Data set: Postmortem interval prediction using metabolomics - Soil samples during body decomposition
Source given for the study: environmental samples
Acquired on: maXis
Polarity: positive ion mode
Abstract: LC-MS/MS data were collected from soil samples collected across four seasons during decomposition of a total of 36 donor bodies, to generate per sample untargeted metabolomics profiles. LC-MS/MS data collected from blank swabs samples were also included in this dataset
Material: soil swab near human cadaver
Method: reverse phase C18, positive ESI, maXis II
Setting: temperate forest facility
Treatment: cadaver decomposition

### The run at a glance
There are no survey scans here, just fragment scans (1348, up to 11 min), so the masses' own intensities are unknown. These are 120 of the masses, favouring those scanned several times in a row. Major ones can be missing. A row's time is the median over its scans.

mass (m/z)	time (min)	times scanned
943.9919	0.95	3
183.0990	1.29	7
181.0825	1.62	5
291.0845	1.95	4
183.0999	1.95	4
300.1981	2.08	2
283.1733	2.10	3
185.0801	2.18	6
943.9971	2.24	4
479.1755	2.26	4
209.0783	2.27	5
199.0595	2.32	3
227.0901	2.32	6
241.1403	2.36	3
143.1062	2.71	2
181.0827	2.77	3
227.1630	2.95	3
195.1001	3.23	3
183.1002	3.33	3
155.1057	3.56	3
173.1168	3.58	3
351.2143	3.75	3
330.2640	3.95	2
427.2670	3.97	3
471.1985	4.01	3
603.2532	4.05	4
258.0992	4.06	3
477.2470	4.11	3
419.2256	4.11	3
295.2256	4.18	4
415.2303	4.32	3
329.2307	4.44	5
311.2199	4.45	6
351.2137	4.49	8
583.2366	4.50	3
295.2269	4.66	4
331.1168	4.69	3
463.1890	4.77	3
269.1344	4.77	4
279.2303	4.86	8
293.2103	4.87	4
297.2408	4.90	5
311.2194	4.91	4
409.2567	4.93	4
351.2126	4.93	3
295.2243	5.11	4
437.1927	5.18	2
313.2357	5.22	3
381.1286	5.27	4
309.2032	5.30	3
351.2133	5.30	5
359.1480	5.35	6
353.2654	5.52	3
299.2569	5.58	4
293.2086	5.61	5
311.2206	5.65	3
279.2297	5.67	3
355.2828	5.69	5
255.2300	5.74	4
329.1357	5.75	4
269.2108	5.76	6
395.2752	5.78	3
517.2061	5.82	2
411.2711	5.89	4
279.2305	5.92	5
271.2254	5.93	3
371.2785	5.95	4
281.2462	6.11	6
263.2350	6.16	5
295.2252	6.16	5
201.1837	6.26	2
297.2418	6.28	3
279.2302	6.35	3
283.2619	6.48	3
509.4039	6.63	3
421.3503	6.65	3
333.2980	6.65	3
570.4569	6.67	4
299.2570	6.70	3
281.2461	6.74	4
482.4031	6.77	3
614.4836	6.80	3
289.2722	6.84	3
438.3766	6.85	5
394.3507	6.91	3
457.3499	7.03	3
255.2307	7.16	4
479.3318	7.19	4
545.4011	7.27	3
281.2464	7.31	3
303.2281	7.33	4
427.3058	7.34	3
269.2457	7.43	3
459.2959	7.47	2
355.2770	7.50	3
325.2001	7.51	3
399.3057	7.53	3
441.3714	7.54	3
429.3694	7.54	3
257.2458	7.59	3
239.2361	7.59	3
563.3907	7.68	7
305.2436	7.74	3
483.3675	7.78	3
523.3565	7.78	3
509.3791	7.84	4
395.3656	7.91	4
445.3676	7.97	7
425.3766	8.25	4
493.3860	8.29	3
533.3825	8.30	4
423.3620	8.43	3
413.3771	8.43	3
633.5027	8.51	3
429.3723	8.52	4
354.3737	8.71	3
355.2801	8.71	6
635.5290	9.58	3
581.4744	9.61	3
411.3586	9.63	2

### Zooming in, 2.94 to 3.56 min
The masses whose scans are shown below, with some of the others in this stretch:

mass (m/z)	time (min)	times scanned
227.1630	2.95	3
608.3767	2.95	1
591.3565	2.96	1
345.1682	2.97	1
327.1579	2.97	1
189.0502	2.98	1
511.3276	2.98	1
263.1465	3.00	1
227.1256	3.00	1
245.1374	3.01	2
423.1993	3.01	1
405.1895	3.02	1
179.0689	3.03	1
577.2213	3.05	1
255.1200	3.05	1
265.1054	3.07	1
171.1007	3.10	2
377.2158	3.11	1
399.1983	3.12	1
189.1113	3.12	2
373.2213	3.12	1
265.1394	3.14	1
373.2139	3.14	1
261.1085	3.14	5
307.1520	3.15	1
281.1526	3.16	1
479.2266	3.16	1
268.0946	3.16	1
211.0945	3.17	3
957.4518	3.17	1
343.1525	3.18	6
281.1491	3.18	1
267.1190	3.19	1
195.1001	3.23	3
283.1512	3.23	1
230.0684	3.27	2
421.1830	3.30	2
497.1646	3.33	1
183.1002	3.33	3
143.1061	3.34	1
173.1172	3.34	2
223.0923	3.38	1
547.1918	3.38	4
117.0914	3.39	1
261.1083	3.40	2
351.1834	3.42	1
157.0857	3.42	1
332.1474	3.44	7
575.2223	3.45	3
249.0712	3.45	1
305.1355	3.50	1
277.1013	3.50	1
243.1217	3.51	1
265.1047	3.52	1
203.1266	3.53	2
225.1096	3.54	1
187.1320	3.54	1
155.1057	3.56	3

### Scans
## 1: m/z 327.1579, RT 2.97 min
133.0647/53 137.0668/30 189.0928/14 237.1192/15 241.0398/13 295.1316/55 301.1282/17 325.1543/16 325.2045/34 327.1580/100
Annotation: Ion formula probably C20H23O4+.

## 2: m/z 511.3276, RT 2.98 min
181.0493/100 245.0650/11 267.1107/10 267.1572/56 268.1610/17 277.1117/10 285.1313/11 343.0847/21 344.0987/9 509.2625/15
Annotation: Ion formula probably C26H48NaO8+. A better scan would help confirm this. Estimated probability 0.84.
Assigned peaks:
  181.0493 C9H9O4+

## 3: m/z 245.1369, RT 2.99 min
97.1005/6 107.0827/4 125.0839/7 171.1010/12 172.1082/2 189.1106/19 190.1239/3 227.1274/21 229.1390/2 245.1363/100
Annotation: Ion formula probably C12H21O5+. Estimated probability 0.88.
Assigned peaks:
  245.1363 C12H21O5+ (precursor)
  227.1274 C12H19O4+ loss of H2O
  189.1106 C9H17O4+ loss of C3H4O
  171.1010 C9H15O3+ loss of C3H6O2
  97.1005 C7H13+

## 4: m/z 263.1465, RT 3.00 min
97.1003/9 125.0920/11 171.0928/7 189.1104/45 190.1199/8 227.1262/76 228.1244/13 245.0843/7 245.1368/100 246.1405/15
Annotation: Ion C12H23O6+, likely [M+H]+ of C12H22O6; structure open. Estimated probability 0.96.
Assigned peaks:
  245.1368 C12H21O5+ loss of H2O
  227.1262 C12H19O4+ loss of 2 H2O
  189.1104 C9H17O4+ loss of C3H6O2
  97.1003 C7H13+

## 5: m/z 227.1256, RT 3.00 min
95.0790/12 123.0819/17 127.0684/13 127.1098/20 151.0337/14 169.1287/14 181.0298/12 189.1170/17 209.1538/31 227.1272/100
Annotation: Ion formula probably C12H19O4+. A better scan would help confirm this.

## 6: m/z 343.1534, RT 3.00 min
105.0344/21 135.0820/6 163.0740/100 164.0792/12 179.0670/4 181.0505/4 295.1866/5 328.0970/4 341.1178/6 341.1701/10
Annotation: [M+H]+ of C20H22O5; best candidate, uncertain: Di(propylene glycol) dibenzoate, CC(COCC(C)OC(=O)c1ccccc1)OC(=O)c1ccccc1. Estimated probability 0.58. Class: Benzene and substituted derivatives.
Chance of each structure for C20H22O5 [M+H]+:
  Di(propylene glycol) dibenzoate, CC(COCC(C)OC(=O)c1ccccc1)OC(=O)c1ccccc1, p=58%
  2-(2-benzoyloxypropoxy)propyl benzoate, CC(COC(=O)c1ccccc1)OCC(C)OC(=O)c1ccccc1, p=11%
  3-(3-benzoyloxypropoxy)propyl benzoate, O=C(OCCCOCCCOC(=O)c1ccccc1)c1ccccc1, p=10%
  2-(1-benzoyloxypropan-2-yloxy)propyl benzoate, CC(COC(=O)c1ccccc1)OC(C)COC(=O)c1ccccc1, p=9%
  other, p=12%
Assigned peaks:
  163.0740 C10H11O2+
  135.0820 C9H11O+
  105.0344 C7H5O+

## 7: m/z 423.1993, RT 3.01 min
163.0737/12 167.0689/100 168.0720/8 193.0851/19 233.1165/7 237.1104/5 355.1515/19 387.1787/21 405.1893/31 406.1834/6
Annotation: [M+H]+ of C22H30O8; best candidate, uncertain: 5,5'-Dimethoxysecoisolariciresinol, COc1cc(CC(CO)C(CO)Cc2cc(OC)c(O)c(OC)c2)cc(OC)c1O. Estimated probability 0.58.
Chance of each structure for C22H30O8 [M+H]+:
  5,5'-Dimethoxysecoisolariciresinol, COc1cc(CC(CO)C(CO)Cc2cc(OC)c(O)c(OC)c2)cc(OC)c1O, p=58%
  other, p=42%
Assigned peaks:
  405.1893 C22H29O7+ loss of H2O
  387.1787 C22H27O6+ loss of 2 H2O
  355.1515 C21H23O5+
  237.1104 C13H17O4+
  233.1165 C14H17O3+
  193.0851 C11H13O3+
  167.0689 C9H11O3+
  163.0737 C10H11O2+

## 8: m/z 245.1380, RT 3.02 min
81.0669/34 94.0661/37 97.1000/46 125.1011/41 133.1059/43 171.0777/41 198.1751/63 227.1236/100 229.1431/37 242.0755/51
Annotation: Comes out with scan 4, and the two masses fit one molecule, C12H22O6, as [M+H]+ there and [M+H-H2O]+ here. From this scan alone: By mass alone: 97.1000 C7H13+, 94.0661 C6H8N+.

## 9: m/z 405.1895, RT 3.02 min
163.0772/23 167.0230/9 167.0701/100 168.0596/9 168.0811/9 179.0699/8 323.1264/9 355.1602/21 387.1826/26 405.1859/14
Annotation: Appears at about the same time as scan 7, and together they fit one molecule, C22H30O8, as [M+H]+ there and [M+H-H2O]+ here. That would make the ion C22H29O7+.
Chance of each structure:
  5,5'-Dimethoxysecoisolariciresinol, COc1cc(CC(CO)C(CO)Cc2cc(OC)c(O)c(OC)c2)cc(OC)c1O as [M+H-H2O]+, p=7%
  COc1cc(CC2COCC2Cc2cc(OC)c(O)c(OC)c2)cc(OC)c1O as [M+H]+ (in silico), p=7%
  COc1cc(CCC(=O)CC(O)CCc2cc(OC)c(O)c(OC)c2)ccc1O as [M+H]+, p=4%
  COc1cc(CCC2CC(O)CC(c3cc(OC)c(O)c(OC)c3)O2)ccc1O as [M+H]+, p=3%
  other, p=79%
Assigned peaks:
  405.1859 C22H29O7+ (precursor)
  387.1826 C22H27O6+ loss of H2O
  323.1264 C20H19O4+
  179.0699 C10H11O3+
  167.0701 C9H11O3+
  163.0772 C10H11O2+

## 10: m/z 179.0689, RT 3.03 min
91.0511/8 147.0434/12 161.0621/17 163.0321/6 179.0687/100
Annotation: Ion formula C10H11O3+; adduct and structure open. A better scan would help confirm this.

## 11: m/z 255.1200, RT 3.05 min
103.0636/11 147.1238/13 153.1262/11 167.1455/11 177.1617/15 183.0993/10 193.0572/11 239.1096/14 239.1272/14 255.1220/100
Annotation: Ion formula C11H20NaO5+; adduct and structure open. Another ion of the same compound would help confirm this.

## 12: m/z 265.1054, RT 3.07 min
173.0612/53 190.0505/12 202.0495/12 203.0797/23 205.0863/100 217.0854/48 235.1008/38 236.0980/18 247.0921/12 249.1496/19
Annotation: Ion formula probably C14H17O5+. Estimated probability 0.61.
Assigned peaks:
  217.0854 C13H13O3+ loss of CH4O2
  205.0863 C12H13O3+ loss of C2H4O2
  173.0612 C11H9O2+ loss of C3H8O3

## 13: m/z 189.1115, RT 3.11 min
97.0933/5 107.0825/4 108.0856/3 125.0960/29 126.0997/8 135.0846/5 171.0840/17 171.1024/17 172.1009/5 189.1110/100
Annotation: Ion C9H17O4+, likely [M+H]+ of C9H16O4; structure open. Estimated probability 0.72.
Assigned peaks:
  189.1110 C9H17O4+ (precursor)
  171.1024 C9H15O3+ loss of H2O
  125.0960 C8H13O+ loss of CH2O2 + H2O

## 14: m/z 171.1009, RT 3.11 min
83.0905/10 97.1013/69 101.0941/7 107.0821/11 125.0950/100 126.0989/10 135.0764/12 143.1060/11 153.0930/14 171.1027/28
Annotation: Comes out with scan 13, and the two masses fit one molecule, C9H16O4, as [M+H]+ there and [M+H-H2O]+ here. So this ion is probably C9H15O3+.
Chance of each structure:
  3,3,6,6-tetramethyloxane-2,5-dione, CC1(C)CC(=O)C(C)(C)OC1=O as [M+H]+, p=4%
  2,2-dimethyl-4-oxocyclohexane-1-carboxylic acid, CC1(C)CC(=O)CCC1C(=O)O as [M+H]+, p=4%
  Azelaic acid, O=C(O)CCCCCCCC(=O)O as [M+H-H2O]+, p=3%
  1,2,2-trimethyl-3-oxocyclopentane-1-carboxylic acid, CC1(C)C(=O)CCC1(C)C(=O)O as [M+H]+, p=3%
  other, p=86%
Assigned peaks:
  171.1027 C9H15O3+ (precursor)
  143.1060 C8H15O2+ loss of CO
  125.0950 C8H13O+ loss of CH2O2
  101.0941 C6H13O+ loss of C3H2O2
  97.1013 C7H13+ loss of C2H2O3

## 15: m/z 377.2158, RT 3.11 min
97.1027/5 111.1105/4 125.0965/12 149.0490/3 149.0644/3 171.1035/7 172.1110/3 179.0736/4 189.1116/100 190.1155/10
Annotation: Appears at about the same time as scan 13, and together they fit one molecule, C9H16O4, as [M+H]+ there and [2M+H]+ here. That would make the ion C18H33O8+.
Assigned peaks:
  189.1116 C9H17O4+
  171.1035 C9H15O3+
  125.0965 C8H13O+
  97.1027 C7H13+

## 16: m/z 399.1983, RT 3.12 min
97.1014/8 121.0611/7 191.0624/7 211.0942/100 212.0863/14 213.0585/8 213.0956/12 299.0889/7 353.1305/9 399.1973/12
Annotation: Comes out with scan 13, and the two masses fit one molecule, C9H16O4, as [M+H]+ there and [2M+Na]+ here. That would make the ion C18H32NaO8+.
Assigned peaks:
  399.1973 C18H32NaO8+ (precursor)
  213.0956 C7H17O7+
  213.0585 C6H13O8+
  121.0611 C6H10NaO+
  97.1014 C7H13+

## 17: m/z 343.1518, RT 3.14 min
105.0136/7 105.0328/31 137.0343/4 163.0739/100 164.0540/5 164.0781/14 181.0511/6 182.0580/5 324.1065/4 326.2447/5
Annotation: Likely Di(propylene glycol) dibenzoate, CC(COCC(C)OC(=O)c1ccccc1)OC(=O)c1ccccc1 or a close isomer (C20H22O5, [M+H]+). A better scan would help confirm this. Estimated probability 0.70.
Chance of each structure for C20H22O5 [M+H]+:
  Di(propylene glycol) dibenzoate, CC(COCC(C)OC(=O)c1ccccc1)OC(=O)c1ccccc1, p=35%
  2-(2-benzoyloxypropoxy)propyl benzoate, CC(COC(=O)c1ccccc1)OCC(C)OC(=O)c1ccccc1, p=4%
  3-(2-benzoyloxypropoxy)propyl benzoate, CC(COCCCOC(=O)c1ccccc1)OC(=O)c1ccccc1, p=3%
  other, p=58%
Assigned peaks:
  181.0511 C9H9O4+
  163.0739 C10H11O2+
  105.0328 C7H5O+

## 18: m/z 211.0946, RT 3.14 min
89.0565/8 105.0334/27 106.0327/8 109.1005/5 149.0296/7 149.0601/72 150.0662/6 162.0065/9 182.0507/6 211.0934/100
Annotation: Tentative formulas, best first: C11H15O4+, score 0.41.

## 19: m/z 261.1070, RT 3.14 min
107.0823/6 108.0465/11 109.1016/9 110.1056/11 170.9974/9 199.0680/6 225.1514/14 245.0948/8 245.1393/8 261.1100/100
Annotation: Ion formula probably C13H18NaO4+. Another ion of the same compound would help confirm this.

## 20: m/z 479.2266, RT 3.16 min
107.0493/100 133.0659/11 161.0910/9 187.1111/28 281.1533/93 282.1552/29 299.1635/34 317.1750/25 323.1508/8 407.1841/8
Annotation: [M+H]+ of C25H34O9; a weak lead is OCC1OC(OC(CCc2ccc(O)cc2)CC(O)CCc2ccc(O)cc2)C(O)C(O)C1O or something close to it. Estimated probability 0.51. Class: Diarylheptanoids.
Chance of each structure for C25H34O9 [M+H]+:
  OCC1OC(OC(CCc2ccc(O)cc2)CC(O)CCc2ccc(O)cc2)C(O)C(O)C1O, p=32%
  OCC1OC(OC(CCc2ccc(O)cc2)C(O)CCCc2ccc(O)cc2)C(O)C(O)C1O, p=4%
  other, p=64%
Assigned peaks:
  407.1841 C25H27O5+
  323.1508 C17H23O6+
  317.1750 C19H25O4+
  299.1635 C19H23O3+
  281.1533 C19H21O2+
  187.1111 C13H15O+
  133.0659 C9H9O+
  107.0493 C7H7O+

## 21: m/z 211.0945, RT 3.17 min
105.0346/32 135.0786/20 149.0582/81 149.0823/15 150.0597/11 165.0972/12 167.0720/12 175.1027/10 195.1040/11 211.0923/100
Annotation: Tentative formulas, best first: C11H15O4+, score 0.86. The first would be C11H14O4 as [M+H]+. Assuming C11H15O4+: fragments: 167.0720 C9H11O3+, 149.0582 C9H9O2+, 135.0786 C9H11O+, 105.0346 C7H5O+.

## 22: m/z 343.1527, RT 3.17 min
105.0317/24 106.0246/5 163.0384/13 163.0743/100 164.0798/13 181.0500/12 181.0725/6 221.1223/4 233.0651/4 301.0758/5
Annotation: [M+H]+ of C20H22O5; best candidate, uncertain: Di(propylene glycol) dibenzoate, CC(COCC(C)OC(=O)c1ccccc1)OC(=O)c1ccccc1. A better scan would help confirm this. Estimated probability 0.59.
Chance of each structure for C20H22O5 [M+H]+:
  Di(propylene glycol) dibenzoate, CC(COCC(C)OC(=O)c1ccccc1)OC(=O)c1ccccc1, p=59%
  2-(2-benzoyloxypropoxy)propyl benzoate, CC(COC(=O)c1ccccc1)OCC(C)OC(=O)c1ccccc1, p=7%
  3-(3-benzoyloxypropoxy)propyl benzoate, O=C(OCCCOCCCOC(=O)c1ccccc1)c1ccccc1, p=6%
  other, p=28%
Assigned peaks:
  181.0500 C9H9O4+
  163.0743 C10H11O2+
  163.0384 C9H7O3+
  105.0317 C7H5O+

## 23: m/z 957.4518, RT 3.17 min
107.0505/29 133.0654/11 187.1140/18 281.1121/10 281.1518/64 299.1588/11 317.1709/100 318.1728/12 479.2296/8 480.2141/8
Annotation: Elutes with scan 20, and together they fit one molecule, C25H34O9, as [M+H]+ there and [2M+H]+ here. The ion is then C50H69O18+.
Assigned peaks:
  317.1709 C19H25O4+
  281.1518 C19H21O2+
  133.0654 C9H9O+
  107.0505 C7H7O+

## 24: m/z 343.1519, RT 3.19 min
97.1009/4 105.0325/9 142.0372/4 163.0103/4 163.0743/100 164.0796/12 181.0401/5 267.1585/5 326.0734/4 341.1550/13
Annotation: [M+H]+ of C20H22O5; best candidate, uncertain: Di(propylene glycol) dibenzoate, CC(COCC(C)OC(=O)c1ccccc1)OC(=O)c1ccccc1. Estimated probability 0.60.
Chance of each structure for C20H22O5 [M+H]+:
  Di(propylene glycol) dibenzoate, CC(COCC(C)OC(=O)c1ccccc1)OC(=O)c1ccccc1, p=60%
  2-(2-benzoyloxypropoxy)propyl benzoate, CC(COC(=O)c1ccccc1)OCC(C)OC(=O)c1ccccc1, p=8%
  other, p=32%
Assigned peaks:
  163.0743 C10H11O2+
  105.0325 C7H5O+
  97.1009 C7H13+

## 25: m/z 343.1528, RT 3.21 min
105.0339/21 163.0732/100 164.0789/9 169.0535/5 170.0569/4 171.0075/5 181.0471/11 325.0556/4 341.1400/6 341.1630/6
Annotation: [M+H]+ of C20H22O5; best candidate, uncertain: Di(propylene glycol) dibenzoate, CC(COCC(C)OC(=O)c1ccccc1)OC(=O)c1ccccc1. Some main peaks are unassigned, so the spectrum may be mixed.

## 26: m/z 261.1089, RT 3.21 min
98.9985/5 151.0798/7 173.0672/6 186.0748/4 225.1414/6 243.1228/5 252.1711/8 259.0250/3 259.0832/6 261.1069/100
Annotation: Ion formula probably C13H18NaO4+. Another ion of the same compound would help confirm this.

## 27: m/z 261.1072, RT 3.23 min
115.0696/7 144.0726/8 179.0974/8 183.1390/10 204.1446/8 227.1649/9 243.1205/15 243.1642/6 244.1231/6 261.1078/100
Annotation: Ion formula probably C13H18NaO4+. Another ion of the same compound would help confirm this.

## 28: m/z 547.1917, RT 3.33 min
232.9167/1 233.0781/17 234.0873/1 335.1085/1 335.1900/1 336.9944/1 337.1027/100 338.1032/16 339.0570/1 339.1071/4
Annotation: Tentative formulas, best first: C24H36O12P+, score 0.13; C26H31N2O11+, score 0.09.

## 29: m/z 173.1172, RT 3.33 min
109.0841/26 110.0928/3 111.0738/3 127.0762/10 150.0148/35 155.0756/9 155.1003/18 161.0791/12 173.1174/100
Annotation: Ion formula probably C9H17O3+. A better scan would help confirm this.

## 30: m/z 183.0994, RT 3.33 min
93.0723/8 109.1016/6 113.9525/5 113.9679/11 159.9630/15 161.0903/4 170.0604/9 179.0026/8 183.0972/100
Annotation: Ion formula C6H11N6O+; adduct and structure open. A better scan would help confirm this.

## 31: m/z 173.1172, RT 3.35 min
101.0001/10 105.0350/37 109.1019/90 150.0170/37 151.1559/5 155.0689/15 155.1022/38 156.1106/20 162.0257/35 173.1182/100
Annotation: Ion C9H17O3+, likely [M+H]+ of C9H16O3; structure open.

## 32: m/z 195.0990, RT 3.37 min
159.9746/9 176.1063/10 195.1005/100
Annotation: Ion formula probably C11H15O3+. A better scan would help confirm this.

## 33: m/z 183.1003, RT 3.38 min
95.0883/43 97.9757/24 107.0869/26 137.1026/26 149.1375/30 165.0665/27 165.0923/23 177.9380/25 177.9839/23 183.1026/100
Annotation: Unassigned.

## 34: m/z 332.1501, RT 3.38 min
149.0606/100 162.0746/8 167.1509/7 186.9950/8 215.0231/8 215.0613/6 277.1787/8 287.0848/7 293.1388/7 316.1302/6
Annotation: Ion formula probably C18H22NO5+. A better scan would help confirm this. Estimated probability 0.82.
Assigned peaks:
  293.1388 C16H21O5+ loss of C2HN
  162.0746 C6H12NO4+
  149.0606 C9H9O2+

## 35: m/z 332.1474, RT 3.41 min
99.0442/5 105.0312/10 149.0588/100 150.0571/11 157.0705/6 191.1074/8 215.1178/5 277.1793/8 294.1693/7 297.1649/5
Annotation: Ion formula probably C18H22NO5+. Estimated probability 0.58.
Assigned peaks:
  191.1074 C12H15O2+
  149.0588 C9H9O2+
  99.0442 C5H7O2+

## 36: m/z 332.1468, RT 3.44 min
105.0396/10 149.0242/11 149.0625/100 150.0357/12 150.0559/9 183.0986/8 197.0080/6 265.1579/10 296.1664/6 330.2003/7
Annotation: Ion formula probably C18H22NO5+. A better scan would help confirm this. Some main peaks are unassigned, so the spectrum may be mixed.

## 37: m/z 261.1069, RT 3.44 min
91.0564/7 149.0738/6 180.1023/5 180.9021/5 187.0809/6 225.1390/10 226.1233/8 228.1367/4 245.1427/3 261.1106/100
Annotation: Ion formula probably C13H18NaO4+. Another ion of the same compound would help confirm this.

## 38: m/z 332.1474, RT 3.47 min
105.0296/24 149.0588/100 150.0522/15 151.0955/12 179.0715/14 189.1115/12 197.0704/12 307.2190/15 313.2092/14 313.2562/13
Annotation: Ion formula probably C18H22NO5+. A better scan would help confirm this. Estimated probability 0.82.
Assigned peaks:
  189.1115 C9H17O4+
  179.0715 C10H11O3+
  151.0955 C6H15O4+
  149.0588 C9H9O2+

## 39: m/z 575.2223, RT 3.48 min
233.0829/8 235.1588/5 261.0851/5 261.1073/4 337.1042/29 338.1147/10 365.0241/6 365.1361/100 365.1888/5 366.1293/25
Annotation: Ion C31H36NaO9+, likely [M+Na]+ of C31H36O9; structure open. A better scan would help confirm this. Estimated probability 0.70.
Assigned peaks:
  365.0241 C17H10NaO8+
  261.1073 C13H18NaO4+
  233.0829 C13H13O4+

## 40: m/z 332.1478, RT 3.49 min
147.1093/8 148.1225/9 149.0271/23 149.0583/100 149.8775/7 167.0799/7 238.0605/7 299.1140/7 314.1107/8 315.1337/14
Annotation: Ion formula probably C18H22NO5+. A better scan would help confirm this. Estimated probability 0.82.
Assigned peaks:
  149.0583 C9H9O2+

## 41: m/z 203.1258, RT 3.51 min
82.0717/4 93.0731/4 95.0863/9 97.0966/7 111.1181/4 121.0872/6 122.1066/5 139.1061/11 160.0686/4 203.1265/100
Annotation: Ion formula probably C10H19O4+.

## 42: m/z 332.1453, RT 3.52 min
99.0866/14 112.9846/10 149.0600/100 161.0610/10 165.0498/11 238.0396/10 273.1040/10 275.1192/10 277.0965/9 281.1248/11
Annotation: Ion formula probably C18H22NO5+. A better scan would help confirm this. Estimated probability 0.82.
Assigned peaks:
  161.0610 C10H9O2+
  149.0600 C9H9O2+

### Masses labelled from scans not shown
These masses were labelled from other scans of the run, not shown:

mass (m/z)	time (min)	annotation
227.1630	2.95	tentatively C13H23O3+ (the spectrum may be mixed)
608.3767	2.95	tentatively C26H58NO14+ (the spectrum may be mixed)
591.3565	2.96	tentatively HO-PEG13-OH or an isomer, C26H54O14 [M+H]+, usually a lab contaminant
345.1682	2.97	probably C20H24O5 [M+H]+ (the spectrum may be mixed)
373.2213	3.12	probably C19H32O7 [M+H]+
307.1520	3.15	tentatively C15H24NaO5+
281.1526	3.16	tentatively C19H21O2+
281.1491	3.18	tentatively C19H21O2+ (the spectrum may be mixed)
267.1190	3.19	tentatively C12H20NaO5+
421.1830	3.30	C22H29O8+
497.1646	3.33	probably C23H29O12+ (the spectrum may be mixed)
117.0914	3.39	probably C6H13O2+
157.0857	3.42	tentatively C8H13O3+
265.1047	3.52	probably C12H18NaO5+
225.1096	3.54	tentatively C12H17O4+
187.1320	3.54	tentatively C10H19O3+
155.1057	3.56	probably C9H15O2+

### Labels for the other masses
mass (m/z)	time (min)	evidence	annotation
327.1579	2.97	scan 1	tentatively C20H23O4+
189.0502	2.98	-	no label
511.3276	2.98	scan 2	tentatively C26H48NaO8+
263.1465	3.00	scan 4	probably C12H22O6 [M+H]+
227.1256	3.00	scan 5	tentatively C12H19O4+
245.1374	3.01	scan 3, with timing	probably [M+H-H2O]+ of the molecule that gives 263.1465 (C12H22O6)
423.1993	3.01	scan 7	tentatively 5,5'-Dimethoxysecoisolariciresinol, C22H30O8 [M+H]+
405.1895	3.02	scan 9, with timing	probably [M+H-H2O]+ of the molecule that gives 423.1993 (tentatively 5,5'-Dimethoxysecoisolariciresinol)
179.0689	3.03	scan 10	probably C10H11O3+
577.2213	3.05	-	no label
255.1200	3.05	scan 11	probably C11H20NaO5+
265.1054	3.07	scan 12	tentatively C14H17O5+
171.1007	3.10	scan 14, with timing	probably [M+H-H2O]+ of the molecule that gives 189.1113 (C9H16O4)
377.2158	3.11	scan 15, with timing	probably [2M+H]+ of the molecule that gives 189.1113 (C9H16O4)
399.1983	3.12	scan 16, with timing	probably [2M+Na]+ of the molecule that gives 189.1113 (C9H16O4)
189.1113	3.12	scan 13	probably C9H16O4 [M+H]+
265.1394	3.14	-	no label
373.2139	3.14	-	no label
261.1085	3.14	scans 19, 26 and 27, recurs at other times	tentatively C13H18NaO4+ (perhaps background, or a peak's tail)
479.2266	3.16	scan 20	tentatively OCC1OC(OC(CCc2ccc(O)cc2)CC(O)CCc2ccc(O)cc2)C(O)C(O)C1O or an isomer, C25H34O9 [M+H]+
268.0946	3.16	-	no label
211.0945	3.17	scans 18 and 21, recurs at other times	no label (perhaps background, or a peak's tail)
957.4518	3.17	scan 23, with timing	probably [2M+H]+ of the molecule that gives 479.2266 (C25H34O9)
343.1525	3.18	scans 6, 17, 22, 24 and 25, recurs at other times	likely Di(propylene glycol) dibenzoate or an isomer, C20H22O5 [M+H]+, usually a lab contaminant (perhaps background, or a peak's tail)
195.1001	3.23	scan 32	tentatively C11H15O3+
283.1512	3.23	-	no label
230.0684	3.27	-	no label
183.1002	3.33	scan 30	probably C6H11N6O+
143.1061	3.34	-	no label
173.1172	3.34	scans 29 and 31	probably C9H16O3 [M+H]+
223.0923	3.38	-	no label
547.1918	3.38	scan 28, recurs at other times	no label (perhaps background, or a peak's tail)
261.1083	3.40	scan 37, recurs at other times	tentatively C13H18NaO4+ (perhaps background, or a peak's tail)
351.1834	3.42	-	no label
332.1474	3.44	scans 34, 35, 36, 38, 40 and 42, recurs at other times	tentatively C18H22NO5+ (perhaps background, or a peak's tail)
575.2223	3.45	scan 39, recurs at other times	probably C31H36O9 [M+Na]+ (perhaps background, or a peak's tail)
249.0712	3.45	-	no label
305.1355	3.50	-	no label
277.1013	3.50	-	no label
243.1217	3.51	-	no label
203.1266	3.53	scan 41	tentatively C10H19O4+

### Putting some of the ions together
- At 3.00 min, 2 masses probably come from one molecule, C12H22O6: 263.1465 [M+H]+ and 245.1374 [M+H-H2O]+.
- At 3.01 min, 2 masses probably come from one molecule, tentatively 5,5'-Dimethoxysecoisolariciresinol (C22H30O8): 423.1993 [M+H]+ and 405.1895 [M+H-H2O]+.
- At 3.12 min, 4 masses probably come from one molecule, C9H16O4: 189.1113 [M+H]+, 171.1007 [M+H-H2O]+, 377.2158 [2M+H]+ and 399.1983 [2M+Na]+.
- At 3.16 min, 2 masses probably come from one molecule, tentatively OCC1OC(OC(CCc2ccc(O)cc2)CC(O)CCc2ccc(O)cc2)C(O)C(O)C1O or an isomer (C25H34O9): 479.2266 [M+H]+ and 957.4518 [2M+H]+.